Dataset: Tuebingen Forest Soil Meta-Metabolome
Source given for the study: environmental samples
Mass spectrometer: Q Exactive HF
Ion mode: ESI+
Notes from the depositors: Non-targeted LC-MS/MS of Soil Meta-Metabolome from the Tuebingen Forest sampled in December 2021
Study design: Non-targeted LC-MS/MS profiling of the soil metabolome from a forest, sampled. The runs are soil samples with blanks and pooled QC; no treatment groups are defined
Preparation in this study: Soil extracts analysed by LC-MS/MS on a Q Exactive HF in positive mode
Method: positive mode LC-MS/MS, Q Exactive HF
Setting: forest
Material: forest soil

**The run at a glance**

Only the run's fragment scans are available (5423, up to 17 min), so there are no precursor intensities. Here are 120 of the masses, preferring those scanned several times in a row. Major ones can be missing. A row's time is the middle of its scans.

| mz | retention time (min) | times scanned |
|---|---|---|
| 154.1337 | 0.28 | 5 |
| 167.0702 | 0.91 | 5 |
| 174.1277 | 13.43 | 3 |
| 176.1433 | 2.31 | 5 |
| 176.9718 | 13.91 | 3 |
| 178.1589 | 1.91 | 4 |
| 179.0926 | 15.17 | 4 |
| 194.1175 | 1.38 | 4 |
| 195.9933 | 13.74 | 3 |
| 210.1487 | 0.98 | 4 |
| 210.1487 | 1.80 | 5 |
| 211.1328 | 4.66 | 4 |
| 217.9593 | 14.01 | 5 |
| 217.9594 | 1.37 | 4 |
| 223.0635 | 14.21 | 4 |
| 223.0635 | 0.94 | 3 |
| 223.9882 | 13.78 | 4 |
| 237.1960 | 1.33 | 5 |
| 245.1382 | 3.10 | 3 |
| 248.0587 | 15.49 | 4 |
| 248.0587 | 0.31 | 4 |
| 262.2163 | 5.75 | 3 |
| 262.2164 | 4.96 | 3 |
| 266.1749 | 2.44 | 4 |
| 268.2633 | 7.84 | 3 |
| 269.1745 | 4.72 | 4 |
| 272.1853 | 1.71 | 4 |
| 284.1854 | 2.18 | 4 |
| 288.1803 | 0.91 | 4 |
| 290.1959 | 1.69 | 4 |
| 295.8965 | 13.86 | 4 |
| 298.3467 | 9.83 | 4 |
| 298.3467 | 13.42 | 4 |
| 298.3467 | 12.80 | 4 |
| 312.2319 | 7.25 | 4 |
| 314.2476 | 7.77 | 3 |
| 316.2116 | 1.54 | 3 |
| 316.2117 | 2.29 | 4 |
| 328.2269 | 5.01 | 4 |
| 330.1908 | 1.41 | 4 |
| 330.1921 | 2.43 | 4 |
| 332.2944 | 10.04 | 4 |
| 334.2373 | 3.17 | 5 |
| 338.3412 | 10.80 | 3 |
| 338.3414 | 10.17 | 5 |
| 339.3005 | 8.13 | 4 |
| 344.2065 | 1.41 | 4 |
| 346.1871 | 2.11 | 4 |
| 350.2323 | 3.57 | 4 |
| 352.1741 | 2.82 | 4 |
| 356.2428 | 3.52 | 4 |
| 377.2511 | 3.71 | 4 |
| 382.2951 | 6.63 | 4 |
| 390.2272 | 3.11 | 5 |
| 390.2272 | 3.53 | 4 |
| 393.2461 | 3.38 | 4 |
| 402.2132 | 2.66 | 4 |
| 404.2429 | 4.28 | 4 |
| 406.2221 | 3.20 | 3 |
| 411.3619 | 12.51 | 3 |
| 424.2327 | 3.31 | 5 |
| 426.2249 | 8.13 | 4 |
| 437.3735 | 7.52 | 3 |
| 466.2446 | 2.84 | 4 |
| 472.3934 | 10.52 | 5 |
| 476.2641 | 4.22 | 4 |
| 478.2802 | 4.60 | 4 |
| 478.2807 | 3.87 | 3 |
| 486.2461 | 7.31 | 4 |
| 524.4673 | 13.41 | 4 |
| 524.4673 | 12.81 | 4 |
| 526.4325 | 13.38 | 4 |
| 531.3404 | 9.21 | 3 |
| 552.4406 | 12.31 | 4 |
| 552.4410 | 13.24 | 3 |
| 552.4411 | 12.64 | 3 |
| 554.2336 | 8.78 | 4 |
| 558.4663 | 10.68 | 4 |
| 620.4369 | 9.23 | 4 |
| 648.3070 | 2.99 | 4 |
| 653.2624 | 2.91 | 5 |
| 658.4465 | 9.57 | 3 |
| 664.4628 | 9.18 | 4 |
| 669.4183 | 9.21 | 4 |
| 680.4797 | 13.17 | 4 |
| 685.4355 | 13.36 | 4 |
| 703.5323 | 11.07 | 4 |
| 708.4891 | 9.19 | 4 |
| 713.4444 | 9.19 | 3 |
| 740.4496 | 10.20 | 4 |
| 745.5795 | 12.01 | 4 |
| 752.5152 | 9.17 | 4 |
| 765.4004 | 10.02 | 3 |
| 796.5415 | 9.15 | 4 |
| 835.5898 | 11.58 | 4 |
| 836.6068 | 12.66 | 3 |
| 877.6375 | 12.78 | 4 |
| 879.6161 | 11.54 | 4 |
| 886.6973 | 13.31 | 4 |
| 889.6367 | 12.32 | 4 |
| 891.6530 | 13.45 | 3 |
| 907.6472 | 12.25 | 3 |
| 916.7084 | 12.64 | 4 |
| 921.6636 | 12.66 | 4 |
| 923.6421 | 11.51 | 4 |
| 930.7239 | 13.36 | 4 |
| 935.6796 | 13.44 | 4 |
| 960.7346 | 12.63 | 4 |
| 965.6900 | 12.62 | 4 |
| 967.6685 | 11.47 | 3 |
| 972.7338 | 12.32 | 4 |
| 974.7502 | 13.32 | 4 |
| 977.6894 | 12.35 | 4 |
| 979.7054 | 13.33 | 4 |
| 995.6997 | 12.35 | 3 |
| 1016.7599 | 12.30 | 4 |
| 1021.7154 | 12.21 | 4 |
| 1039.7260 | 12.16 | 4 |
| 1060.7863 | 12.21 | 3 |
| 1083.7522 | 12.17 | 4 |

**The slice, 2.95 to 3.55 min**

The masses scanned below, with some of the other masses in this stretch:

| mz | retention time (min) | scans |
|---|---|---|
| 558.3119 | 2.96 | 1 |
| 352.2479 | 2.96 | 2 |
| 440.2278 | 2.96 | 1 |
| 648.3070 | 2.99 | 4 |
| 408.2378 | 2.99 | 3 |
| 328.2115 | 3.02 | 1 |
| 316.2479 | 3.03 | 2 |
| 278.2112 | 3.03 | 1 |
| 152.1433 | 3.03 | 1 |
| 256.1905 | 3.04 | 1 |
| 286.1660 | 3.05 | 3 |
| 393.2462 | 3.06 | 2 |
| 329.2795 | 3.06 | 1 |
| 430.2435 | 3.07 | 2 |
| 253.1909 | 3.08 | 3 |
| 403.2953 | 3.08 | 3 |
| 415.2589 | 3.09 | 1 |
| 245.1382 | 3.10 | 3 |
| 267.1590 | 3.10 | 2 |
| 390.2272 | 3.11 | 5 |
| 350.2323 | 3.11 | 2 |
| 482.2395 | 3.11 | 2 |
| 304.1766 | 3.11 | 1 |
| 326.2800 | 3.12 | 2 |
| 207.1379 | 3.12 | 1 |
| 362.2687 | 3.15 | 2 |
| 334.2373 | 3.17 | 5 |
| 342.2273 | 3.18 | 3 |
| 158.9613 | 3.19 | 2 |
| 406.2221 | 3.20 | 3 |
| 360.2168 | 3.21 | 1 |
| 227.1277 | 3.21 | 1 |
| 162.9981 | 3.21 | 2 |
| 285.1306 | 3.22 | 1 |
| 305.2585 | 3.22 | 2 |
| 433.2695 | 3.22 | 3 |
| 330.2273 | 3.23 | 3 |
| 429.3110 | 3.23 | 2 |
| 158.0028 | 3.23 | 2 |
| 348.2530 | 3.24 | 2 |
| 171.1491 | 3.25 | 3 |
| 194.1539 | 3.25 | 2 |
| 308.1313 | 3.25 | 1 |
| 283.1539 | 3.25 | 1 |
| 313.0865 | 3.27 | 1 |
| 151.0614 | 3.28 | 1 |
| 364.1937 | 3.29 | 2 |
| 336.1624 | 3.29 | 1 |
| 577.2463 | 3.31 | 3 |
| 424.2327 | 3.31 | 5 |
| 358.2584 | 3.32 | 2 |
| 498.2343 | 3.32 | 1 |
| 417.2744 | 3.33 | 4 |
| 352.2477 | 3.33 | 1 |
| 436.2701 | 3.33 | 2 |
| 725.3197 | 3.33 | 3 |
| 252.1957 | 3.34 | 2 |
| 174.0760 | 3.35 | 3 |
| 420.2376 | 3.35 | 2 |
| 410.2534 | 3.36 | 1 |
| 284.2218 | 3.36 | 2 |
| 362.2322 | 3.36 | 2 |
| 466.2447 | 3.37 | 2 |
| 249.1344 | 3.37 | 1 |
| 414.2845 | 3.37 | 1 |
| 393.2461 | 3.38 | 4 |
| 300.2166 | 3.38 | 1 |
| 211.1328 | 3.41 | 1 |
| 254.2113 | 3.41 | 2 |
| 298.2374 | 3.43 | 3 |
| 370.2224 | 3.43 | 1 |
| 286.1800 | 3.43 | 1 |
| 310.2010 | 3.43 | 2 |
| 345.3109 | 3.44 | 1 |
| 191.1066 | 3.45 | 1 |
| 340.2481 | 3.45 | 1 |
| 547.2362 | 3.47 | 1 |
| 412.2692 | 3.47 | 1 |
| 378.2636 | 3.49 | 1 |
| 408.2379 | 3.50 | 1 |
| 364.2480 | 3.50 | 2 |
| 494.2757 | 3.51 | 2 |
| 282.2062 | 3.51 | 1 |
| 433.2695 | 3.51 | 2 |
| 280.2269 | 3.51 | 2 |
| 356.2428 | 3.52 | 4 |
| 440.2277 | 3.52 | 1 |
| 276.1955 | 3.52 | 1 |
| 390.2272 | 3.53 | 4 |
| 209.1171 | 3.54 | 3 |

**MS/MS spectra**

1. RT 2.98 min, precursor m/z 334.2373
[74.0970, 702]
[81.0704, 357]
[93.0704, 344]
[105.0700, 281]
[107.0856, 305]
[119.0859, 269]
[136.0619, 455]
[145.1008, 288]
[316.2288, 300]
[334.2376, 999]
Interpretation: Composition C20H32NO3+; not identified further. (p = 0.99).
Peak assignments: 334.2376 C20H32NO3+ precursor; 119.0859 C9H11+; 107.0856 C8H11+; 105.0700 C8H9+; 93.0704 C7H9+; 81.0704 C6H9+; 74.0970 C4H12N+

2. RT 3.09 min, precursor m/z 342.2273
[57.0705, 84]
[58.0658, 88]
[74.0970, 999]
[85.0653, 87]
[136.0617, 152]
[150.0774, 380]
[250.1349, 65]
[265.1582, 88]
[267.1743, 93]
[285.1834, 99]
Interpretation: Best ion formula, uncertain: C18H32NO5+. (p = 0.79).
Peak assignments: 85.0653 C5H9O+; 57.0705 C4H9+

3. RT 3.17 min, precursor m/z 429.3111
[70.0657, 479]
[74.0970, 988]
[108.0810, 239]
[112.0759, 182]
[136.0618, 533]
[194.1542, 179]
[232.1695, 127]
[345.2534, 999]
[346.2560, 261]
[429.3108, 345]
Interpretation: Small ions: 112.0759 C6H10NO+, 108.0810 C7H10N+, 74.0970 C4H12N+.

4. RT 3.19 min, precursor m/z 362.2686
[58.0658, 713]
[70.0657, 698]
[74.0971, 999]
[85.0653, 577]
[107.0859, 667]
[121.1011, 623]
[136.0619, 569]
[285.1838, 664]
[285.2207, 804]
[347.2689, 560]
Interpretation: Small ions: 107.0859 C8H11+, 85.0653 C5H9O+.

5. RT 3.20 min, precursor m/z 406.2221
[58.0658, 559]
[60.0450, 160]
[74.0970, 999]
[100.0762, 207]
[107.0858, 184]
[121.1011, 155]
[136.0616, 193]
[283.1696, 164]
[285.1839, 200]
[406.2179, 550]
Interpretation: Small ions: 107.0858 C8H11+, 100.0762 C5H10NO+.

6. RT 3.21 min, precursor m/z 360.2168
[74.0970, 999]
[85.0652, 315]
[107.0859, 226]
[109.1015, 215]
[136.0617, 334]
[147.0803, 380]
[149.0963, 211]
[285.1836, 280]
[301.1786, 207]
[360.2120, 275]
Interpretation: Composition C21H30NO4+; not identified further. (p = 0.98).
Peak assignments: 149.0963 C10H13O+; 147.0803 C10H11O+; 109.1015 C8H13+; 107.0859 C8H11+; 85.0652 C5H9O+; 74.0970 C4H12N+

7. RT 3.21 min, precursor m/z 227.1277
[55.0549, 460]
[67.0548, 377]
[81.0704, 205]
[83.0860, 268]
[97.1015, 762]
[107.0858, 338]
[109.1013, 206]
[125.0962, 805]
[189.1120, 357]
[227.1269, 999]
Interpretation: Composition C12H19O4+; not identified further. (p = 0.99).
Peak assignments: 227.1269 C12H19O4+ precursor; 189.1120 C9H17O4+ (C3H2 lost); 125.0962 C8H13O+ (C4H6O3 lost); 109.1013 C8H13+ (C4H6O4 lost); 107.0858 C8H11+ (C4H8O4 lost); 97.1015 C7H13+ (C5H6O4 lost); 83.0860 C6H11+ (C6H8O4 lost); 81.0704 C6H9+ (C6H10O4 lost); 67.0548 C5H7+ (C7H12O4 lost); 55.0549 C4H7+ (C8H12O4 lost)

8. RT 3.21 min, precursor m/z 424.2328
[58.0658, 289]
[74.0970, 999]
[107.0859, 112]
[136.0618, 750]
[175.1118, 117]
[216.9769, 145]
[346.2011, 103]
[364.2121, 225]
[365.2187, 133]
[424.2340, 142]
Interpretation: Best ion formula, uncertain: C22H34NO7+. (p = 0.77).
Peak assignments: 424.2340 C22H34NO7+ precursor; 364.2121 C20H30NO5+ (C2H4O2 lost); 346.2011 C20H28NO4+ (C2H6O3 lost); 175.1118 C12H15O+; 107.0859 C8H11+; 74.0970 C4H12N+; 58.0658 C3H8N+

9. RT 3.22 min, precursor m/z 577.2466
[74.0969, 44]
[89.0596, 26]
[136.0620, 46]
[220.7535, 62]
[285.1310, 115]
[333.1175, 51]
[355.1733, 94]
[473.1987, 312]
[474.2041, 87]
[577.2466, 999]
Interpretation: Small ions: 89.0596 C4H9O2+, 74.0969 C4H12N+.

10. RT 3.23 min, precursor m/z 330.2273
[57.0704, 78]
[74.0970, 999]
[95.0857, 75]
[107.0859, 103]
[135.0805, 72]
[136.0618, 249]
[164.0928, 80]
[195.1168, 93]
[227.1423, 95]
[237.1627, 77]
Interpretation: Best ion formula, uncertain: C17H32NO5+. (p = 0.79).
Peak assignments: 227.1423 C16H19O+; 164.0928 C6H14NO4+ (C11H18O lost); 135.0805 C9H11O+; 107.0859 C8H11+; 95.0857 C7H11+; 57.0704 C4H9+

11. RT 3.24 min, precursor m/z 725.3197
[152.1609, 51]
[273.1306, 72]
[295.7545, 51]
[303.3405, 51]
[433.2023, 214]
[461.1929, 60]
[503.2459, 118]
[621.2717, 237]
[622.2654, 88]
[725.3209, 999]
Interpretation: No annotation.

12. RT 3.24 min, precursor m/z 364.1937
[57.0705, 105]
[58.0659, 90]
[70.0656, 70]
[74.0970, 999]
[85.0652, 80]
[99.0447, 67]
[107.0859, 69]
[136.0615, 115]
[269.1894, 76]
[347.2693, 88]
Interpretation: Small ions: 107.0859 C8H11+, 85.0652 C5H9O+, 70.0656 C4H8N+.

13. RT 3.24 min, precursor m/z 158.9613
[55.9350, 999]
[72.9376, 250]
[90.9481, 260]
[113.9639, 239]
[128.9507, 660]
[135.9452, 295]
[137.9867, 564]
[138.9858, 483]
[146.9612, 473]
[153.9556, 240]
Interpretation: Reads as inorganic or metal-containing ion. (p = 0.80)

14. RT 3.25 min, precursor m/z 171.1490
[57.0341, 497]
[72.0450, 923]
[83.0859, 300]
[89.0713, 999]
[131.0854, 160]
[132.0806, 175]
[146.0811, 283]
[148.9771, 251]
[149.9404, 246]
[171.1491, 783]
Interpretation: Ion C9H19N2O+, likely [M+H]+ of C9H18N2O; structure open. (p = 0.72).
Peak assignments: 171.1491 C9H19N2O+ precursor; 89.0713 C3H9N2O+ (C6H10 lost); 83.0859 C6H11+ (C3H8N2O lost); 72.0450 C3H6NO+ (C6H13N lost); 57.0341 C3H5O+ (C6H14N2 lost)

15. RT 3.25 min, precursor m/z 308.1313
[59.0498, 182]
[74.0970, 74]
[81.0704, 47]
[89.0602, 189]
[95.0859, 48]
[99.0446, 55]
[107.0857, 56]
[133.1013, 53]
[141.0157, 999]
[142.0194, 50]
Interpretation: Small ions: 107.0857 C8H11+, 99.0446 C5H7O2+, 89.0602 C4H9O2+, 74.0970 C4H12N+.

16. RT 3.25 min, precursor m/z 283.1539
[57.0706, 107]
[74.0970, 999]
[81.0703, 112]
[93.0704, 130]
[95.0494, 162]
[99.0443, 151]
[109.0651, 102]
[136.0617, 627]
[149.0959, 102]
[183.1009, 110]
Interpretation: Ion C15H23O5+, likely [M+H]+ of C15H22O5; structure open. Much of the strong signal is not assigned to this ion.

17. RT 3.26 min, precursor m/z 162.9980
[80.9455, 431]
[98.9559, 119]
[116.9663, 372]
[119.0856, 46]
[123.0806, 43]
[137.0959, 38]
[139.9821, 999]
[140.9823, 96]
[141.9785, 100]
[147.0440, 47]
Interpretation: Reads as inorganic or metal-containing ion. (p = 0.80)

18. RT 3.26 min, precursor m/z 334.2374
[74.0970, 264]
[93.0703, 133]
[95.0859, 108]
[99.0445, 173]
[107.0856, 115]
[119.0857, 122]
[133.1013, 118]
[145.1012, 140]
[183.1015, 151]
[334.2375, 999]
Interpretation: Composition C20H32NO3+; not identified further. (p = 0.99).
Peak assignments: 334.2375 C20H32NO3+ precursor; 183.1015 C10H15O3+ (C10H17N lost); 119.0857 C9H11+; 107.0856 C8H11+; 99.0445 C5H7O2+; 95.0859 C7H11+; 93.0703 C7H9+; 74.0970 C4H12N+

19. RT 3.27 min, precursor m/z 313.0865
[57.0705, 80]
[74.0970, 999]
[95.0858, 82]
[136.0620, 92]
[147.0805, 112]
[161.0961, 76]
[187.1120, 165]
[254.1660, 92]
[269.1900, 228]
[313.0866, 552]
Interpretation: Small ions: 95.0858 C7H11+, 74.0970 C4H12N+. Candidate ion formulas, none certain: C15H19Cl2N2O+ 0.36.

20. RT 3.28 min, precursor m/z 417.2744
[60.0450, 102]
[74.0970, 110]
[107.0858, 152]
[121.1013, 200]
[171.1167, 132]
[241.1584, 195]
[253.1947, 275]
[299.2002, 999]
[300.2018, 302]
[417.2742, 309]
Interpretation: Composition C24H37N2O4+; not identified further. This ion alone may not settle the call. (p = 0.96).
Peak assignments: 417.2742 C24H37N2O4+ precursor; 299.2002 C20H27O2+ (C4H10N2O2 lost); 253.1947 C19H25+ (C5H12N2O4 lost); 241.1584 C17H21O+ (C7H16N2O3 lost); 107.0858 C8H11+; 74.0970 C4H12N+; 60.0450 C2H6NO+

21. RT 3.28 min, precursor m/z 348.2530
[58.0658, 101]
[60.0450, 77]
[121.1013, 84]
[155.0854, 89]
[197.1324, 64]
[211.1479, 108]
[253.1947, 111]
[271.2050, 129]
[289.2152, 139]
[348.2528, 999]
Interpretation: Composition C21H34NO3+; not identified further. (p = 1.00).
Peak assignments: 348.2528 C21H34NO3+ precursor; 271.2050 C19H27O+ (C2H7NO2 lost); 253.1947 C19H25+; 155.0854 C12H11+; 60.0450 C2H6NO+; 58.0658 C3H8N+

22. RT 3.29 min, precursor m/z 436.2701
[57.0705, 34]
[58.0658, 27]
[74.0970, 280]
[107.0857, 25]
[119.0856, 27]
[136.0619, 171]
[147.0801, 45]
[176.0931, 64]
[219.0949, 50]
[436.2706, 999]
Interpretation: Small ions: 119.0856 C9H11+, 107.0857 C8H11+, 74.0970 C4H12N+.

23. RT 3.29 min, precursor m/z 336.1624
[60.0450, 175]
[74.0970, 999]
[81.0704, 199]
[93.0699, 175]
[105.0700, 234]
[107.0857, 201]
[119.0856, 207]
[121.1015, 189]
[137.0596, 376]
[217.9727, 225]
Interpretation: Candidate ion formulas, none certain: C18H26NO3S+ 0.86. Top candidate: [M+H]+ of C18H25NO3S. Under C18H26NO3S+: assigned product ions: 137.0596 C8H9O2+, 119.0856 C9H11+, 107.0857 C8H11+, 105.0700 C8H9+, 93.0699 C7H9+, 81.0704 C6H9+, 74.0970 C4H12N+, 60.0450 C2H6NO+.

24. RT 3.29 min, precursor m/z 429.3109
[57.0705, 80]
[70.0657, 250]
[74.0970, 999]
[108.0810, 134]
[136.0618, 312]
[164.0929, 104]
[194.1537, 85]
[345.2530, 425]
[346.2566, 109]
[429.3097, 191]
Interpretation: Small ions: 164.0929 C7H10N5+, 108.0810 C7H10N+, 74.0970 C4H12N+, 70.0657 C4H8N+.

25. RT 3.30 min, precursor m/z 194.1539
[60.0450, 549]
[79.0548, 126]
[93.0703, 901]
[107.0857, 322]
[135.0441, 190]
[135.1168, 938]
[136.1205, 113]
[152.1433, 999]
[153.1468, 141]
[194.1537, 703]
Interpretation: Ion C12H20NO+, likely [M+H]+ of C12H19NO; structure open. (p = 0.79).
Peak assignments: 194.1537 C12H20NO+ precursor; 152.1433 C10H18N+ (C2H2O lost); 107.0857 C8H11+ (C4H9NO lost); 93.0703 C7H9+ (C5H11NO lost); 79.0548 C6H7+ (C6H13NO lost); 60.0450 C2H6NO+ (C10H14 lost)

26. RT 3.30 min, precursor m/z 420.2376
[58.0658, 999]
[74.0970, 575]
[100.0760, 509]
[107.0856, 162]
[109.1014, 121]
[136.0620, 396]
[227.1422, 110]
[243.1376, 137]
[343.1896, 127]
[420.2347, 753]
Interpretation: Small ions: 109.1014 C8H13+, 107.0856 C8H11+, 100.0760 C5H10NO+.

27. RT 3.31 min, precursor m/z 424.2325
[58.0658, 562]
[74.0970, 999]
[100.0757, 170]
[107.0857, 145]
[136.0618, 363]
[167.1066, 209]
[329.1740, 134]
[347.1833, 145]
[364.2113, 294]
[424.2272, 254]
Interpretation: Best ion formula, uncertain: C22H34NO7+. (p = 0.77).
Peak assignments: 364.2113 C20H30NO5+ (C2H4O2 lost); 167.1066 C10H15O2+; 107.0857 C8H11+; 100.0757 C5H10NO+; 74.0970 C4H12N+; 58.0658 C3H8N+

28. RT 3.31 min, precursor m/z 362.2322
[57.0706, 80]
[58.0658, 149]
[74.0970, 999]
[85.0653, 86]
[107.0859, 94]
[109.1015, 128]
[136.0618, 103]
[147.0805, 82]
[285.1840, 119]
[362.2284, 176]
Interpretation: Composition C21H32NO4+; not identified further. (p = 1.00).
Peak assignments: 147.0805 C10H11O+; 109.1015 C8H13+; 107.0859 C8H11+; 85.0653 C5H9O+; 57.0706 C4H9+

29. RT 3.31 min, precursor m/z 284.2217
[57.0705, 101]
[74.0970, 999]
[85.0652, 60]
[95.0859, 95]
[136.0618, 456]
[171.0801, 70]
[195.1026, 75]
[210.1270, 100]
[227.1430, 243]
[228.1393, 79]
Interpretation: Best ion formula, uncertain: C16H30NO3+. (p = 0.88).
Peak assignments: 95.0859 C7H11+ (C9H19NO3 lost); 85.0652 C5H9O+ (C11H21NO2 lost); 57.0705 C4H9+

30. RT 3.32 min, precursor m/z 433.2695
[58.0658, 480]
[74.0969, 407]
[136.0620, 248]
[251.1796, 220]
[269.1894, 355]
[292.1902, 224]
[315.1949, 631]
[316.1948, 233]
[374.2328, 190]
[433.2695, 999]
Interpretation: Composition C24H37N2O5+; not identified further. This ion alone may not settle the call. (p = 0.92).
Peak assignments: 433.2695 C24H37N2O5+ precursor; 374.2328 C22H32NO4+ (C2H5NO lost); 316.1948 C22H24N2+•; 315.1949 C20H27O3+ (C4H10N2O2 lost); 292.1902 C17H26NO3+ (C7H11NO2 lost); 269.1894 C19H25O+ (C5H12N2O4 lost); 251.1796 C19H23+ (C5H14N2O5 lost); 74.0969 C4H12N+; 58.0658 C3H8N+

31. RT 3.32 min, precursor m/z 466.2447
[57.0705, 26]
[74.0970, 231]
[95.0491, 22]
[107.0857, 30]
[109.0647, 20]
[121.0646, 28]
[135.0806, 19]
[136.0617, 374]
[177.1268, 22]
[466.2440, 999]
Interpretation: Small ions: 135.0806 C9H11O+, 121.0646 C8H9O+, 109.0647 C7H9O+, 107.0857 C8H11+, 95.0491 C6H7O+, 74.0970 C4H12N+.

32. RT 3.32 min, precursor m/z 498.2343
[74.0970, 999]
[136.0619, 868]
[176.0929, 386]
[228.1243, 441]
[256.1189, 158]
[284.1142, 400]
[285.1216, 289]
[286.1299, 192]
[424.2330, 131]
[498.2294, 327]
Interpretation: Unknown.

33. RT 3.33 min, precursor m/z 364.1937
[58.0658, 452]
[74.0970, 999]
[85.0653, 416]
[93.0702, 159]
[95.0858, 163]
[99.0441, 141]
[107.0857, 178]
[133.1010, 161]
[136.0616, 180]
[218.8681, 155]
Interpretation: Small ions: 107.0857 C8H11+, 99.0441 C5H7O2+, 95.0858 C7H11+, 93.0702 C7H9+, 85.0653 C5H9O+.

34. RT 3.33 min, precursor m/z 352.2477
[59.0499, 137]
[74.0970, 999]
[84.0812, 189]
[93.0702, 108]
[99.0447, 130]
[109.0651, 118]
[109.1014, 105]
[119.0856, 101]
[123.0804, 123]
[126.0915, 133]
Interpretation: Best ion formula, uncertain: C20H34NO4+. (p = 0.84).
Peak assignments: 123.0804 C8H11O+; 119.0856 C9H11+; 109.1014 C8H13+; 109.0651 C7H9O+; 99.0447 C5H7O2+; 93.0702 C7H9+; 59.0499 C3H7O+

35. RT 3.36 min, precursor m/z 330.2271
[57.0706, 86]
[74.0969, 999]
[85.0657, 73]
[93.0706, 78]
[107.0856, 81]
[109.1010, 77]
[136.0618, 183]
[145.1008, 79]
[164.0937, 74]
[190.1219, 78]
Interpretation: Best ion formula, uncertain: C17H32NO5+. (p = 0.79).
Peak assignments: 109.1010 C8H13+; 107.0856 C8H11+; 93.0706 C7H9+; 85.0657 C5H9O+; 57.0706 C4H9+

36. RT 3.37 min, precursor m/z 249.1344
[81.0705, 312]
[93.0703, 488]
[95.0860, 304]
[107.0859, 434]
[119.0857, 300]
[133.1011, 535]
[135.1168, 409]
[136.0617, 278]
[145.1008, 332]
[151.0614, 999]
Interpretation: Candidate ion formulas, none certain: C12H17N4O2+ 0.52. Under C12H17N4O2+: assigned product ions: 151.0614 C6H7N4O+, 119.0857 C9H11+, 107.0859 C8H11+, 95.0860 C7H11+, 93.0703 C7H9+, 81.0705 C6H9+.

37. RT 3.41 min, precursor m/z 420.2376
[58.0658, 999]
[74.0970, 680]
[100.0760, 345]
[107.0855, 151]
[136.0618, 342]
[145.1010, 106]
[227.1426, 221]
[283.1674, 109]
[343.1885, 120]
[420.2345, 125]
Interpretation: Best ion formula, uncertain: C23H34NO6+. A better scan would help confirm this. (p = 0.81).
Chance of each structure for C23H30O6 [M+NH4]+: 13% C=C1CC23CC1(OC(C)=O)CCC2C12CCC(C)C(C)(C(=O)O1)C2C3C(=O)OC; 9% COc1cc(C2OCC3(COC(C)=O)C(C)C=C(C)C2C3C)ccc1OC(C)=O; 6% CC(=O)OC1CCC2(C)C(=CC(=O)C3C4CC(OC(C)=O)C(=O)C4(C)CCC32)C1; 72% other
Peak assignments: 420.2345 C23H34NO6+ precursor; 227.1426 C16H19O+ (C7H15NO5 lost); 107.0855 C8H11+; 100.0760 C5H10NO+; 74.0970 C4H12N+; 58.0658 C3H8N+

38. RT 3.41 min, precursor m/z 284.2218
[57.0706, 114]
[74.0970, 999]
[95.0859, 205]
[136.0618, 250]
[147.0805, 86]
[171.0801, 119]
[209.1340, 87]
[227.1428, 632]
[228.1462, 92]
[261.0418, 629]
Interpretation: Best ion formula, uncertain: C16H30NO3+. Much of the strong signal is not assigned to this ion.

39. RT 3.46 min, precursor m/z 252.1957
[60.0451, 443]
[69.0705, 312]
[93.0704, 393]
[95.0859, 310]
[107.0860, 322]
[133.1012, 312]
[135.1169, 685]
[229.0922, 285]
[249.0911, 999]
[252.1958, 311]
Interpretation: Composition C15H26NO2+; not identified further. (p = 0.98).
Peak assignments: 252.1958 C15H26NO2+ precursor; 107.0860 C8H11+ (C7H15NO2 lost); 95.0859 C7H11+ (C8H15NO2 lost); 93.0704 C7H9+ (C8H17NO2 lost); 69.0705 C5H9+ (C10H17NO2 lost); 60.0451 C2H6NO+ (C13H20O lost)

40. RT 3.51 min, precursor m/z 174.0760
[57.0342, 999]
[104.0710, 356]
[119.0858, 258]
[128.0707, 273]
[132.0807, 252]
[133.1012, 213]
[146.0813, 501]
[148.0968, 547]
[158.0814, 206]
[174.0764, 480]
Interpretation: Composition C7H12NO4+; not identified further. (p = 0.98).
Peak assignments: 174.0764 C7H12NO4+ precursor; 146.0813 C6H12NO3+ (CO lost); 128.0707 C6H10NO2+ (CH2O2 lost); 104.0710 C4H10NO2+ (C3H2O2 lost); 57.0342 C3H5O+ (C4H7NO3 lost)

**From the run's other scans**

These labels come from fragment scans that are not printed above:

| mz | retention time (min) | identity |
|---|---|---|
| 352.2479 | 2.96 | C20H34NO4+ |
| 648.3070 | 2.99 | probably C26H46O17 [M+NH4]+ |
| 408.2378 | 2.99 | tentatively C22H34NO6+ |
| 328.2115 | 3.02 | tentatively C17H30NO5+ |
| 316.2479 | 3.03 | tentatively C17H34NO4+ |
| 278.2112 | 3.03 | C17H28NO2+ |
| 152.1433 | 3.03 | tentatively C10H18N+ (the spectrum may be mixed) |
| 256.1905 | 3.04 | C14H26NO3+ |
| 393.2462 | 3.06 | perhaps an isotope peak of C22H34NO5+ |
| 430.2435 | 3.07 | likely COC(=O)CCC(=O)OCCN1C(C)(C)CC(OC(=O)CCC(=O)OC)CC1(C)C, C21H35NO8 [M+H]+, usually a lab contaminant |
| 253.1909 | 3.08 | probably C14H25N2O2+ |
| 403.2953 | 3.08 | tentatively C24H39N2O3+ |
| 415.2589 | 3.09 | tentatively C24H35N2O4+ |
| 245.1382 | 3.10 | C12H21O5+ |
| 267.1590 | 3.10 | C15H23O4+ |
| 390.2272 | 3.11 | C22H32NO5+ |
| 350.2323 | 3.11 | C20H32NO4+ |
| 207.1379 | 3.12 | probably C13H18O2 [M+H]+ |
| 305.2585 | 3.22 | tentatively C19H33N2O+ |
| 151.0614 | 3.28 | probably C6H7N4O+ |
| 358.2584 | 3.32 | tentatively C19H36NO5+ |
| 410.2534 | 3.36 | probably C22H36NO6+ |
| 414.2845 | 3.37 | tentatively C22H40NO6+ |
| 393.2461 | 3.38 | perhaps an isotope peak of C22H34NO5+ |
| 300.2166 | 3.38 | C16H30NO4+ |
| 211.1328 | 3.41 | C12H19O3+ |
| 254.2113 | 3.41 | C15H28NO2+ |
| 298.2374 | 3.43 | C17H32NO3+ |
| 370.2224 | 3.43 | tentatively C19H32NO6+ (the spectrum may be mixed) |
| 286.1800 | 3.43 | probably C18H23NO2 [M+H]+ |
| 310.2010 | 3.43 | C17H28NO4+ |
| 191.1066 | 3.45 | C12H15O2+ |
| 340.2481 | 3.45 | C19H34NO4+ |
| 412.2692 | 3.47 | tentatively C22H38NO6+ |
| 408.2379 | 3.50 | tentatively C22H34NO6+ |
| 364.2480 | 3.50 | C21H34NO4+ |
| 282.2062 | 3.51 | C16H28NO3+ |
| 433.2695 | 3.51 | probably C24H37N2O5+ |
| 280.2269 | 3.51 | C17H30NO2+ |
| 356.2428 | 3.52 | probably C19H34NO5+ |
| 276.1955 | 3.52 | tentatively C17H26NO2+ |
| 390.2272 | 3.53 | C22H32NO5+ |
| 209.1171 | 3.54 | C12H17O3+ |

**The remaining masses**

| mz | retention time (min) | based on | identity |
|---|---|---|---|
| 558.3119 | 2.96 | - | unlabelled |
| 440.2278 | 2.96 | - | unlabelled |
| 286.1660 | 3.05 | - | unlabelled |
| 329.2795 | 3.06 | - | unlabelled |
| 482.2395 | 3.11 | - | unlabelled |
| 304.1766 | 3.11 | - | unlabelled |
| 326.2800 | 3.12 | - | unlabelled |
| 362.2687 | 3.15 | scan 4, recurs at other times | unlabelled (perhaps background, or a peak's tail) |
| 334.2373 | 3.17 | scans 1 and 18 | C20H32NO3+ |
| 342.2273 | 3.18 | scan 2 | tentatively C18H32NO5+ |
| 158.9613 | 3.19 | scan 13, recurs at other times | probably an inorganic or metal-containing ion (perhaps background, or a peak's tail) |
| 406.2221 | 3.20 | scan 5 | unlabelled |
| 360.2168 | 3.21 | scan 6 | C21H30NO4+ |
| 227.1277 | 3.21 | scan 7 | C12H19O4+ |
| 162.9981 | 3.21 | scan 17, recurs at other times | probably an inorganic or metal-containing ion (perhaps background, or a peak's tail) |
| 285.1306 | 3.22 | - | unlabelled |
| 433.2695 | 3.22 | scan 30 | probably C24H37N2O5+ |
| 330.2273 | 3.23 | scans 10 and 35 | tentatively C17H32NO5+ |
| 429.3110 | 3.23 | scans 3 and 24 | unlabelled |
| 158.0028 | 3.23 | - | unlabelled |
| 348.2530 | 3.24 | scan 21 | C21H34NO3+ |
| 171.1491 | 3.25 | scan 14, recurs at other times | probably C9H18N2O [M+H]+ (perhaps background, or a peak's tail) |
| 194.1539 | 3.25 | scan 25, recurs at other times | probably C12H19NO [M+H]+ (perhaps background, or a peak's tail) |
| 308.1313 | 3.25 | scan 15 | unlabelled |
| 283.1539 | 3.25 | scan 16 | probably C15H22O5 [M+H]+ (the spectrum may be mixed) |
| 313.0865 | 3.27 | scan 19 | unlabelled |
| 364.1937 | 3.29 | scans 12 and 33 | unlabelled |
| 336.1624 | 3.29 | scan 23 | unlabelled |
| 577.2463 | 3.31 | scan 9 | unlabelled |
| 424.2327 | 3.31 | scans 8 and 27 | tentatively C22H34NO7+ |
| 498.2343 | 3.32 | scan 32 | unlabelled |
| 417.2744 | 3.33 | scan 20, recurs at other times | probably C24H37N2O4+ (perhaps background, or a peak's tail) |
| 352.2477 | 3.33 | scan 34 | tentatively C20H34NO4+ |
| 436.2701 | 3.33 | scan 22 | unlabelled |
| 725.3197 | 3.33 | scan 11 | unlabelled |
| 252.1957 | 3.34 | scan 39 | C15H26NO2+ |
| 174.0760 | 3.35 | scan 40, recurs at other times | C7H12NO4+ (perhaps background, or a peak's tail) |
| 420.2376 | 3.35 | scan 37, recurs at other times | tentatively C23H34NO6+ (perhaps background, or a peak's tail) |
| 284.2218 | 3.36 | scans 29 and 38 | tentatively C16H30NO3+ |
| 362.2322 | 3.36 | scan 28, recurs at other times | C21H32NO4+ (perhaps background, or a peak's tail) |
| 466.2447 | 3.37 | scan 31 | unlabelled |
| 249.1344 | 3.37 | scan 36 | unlabelled |
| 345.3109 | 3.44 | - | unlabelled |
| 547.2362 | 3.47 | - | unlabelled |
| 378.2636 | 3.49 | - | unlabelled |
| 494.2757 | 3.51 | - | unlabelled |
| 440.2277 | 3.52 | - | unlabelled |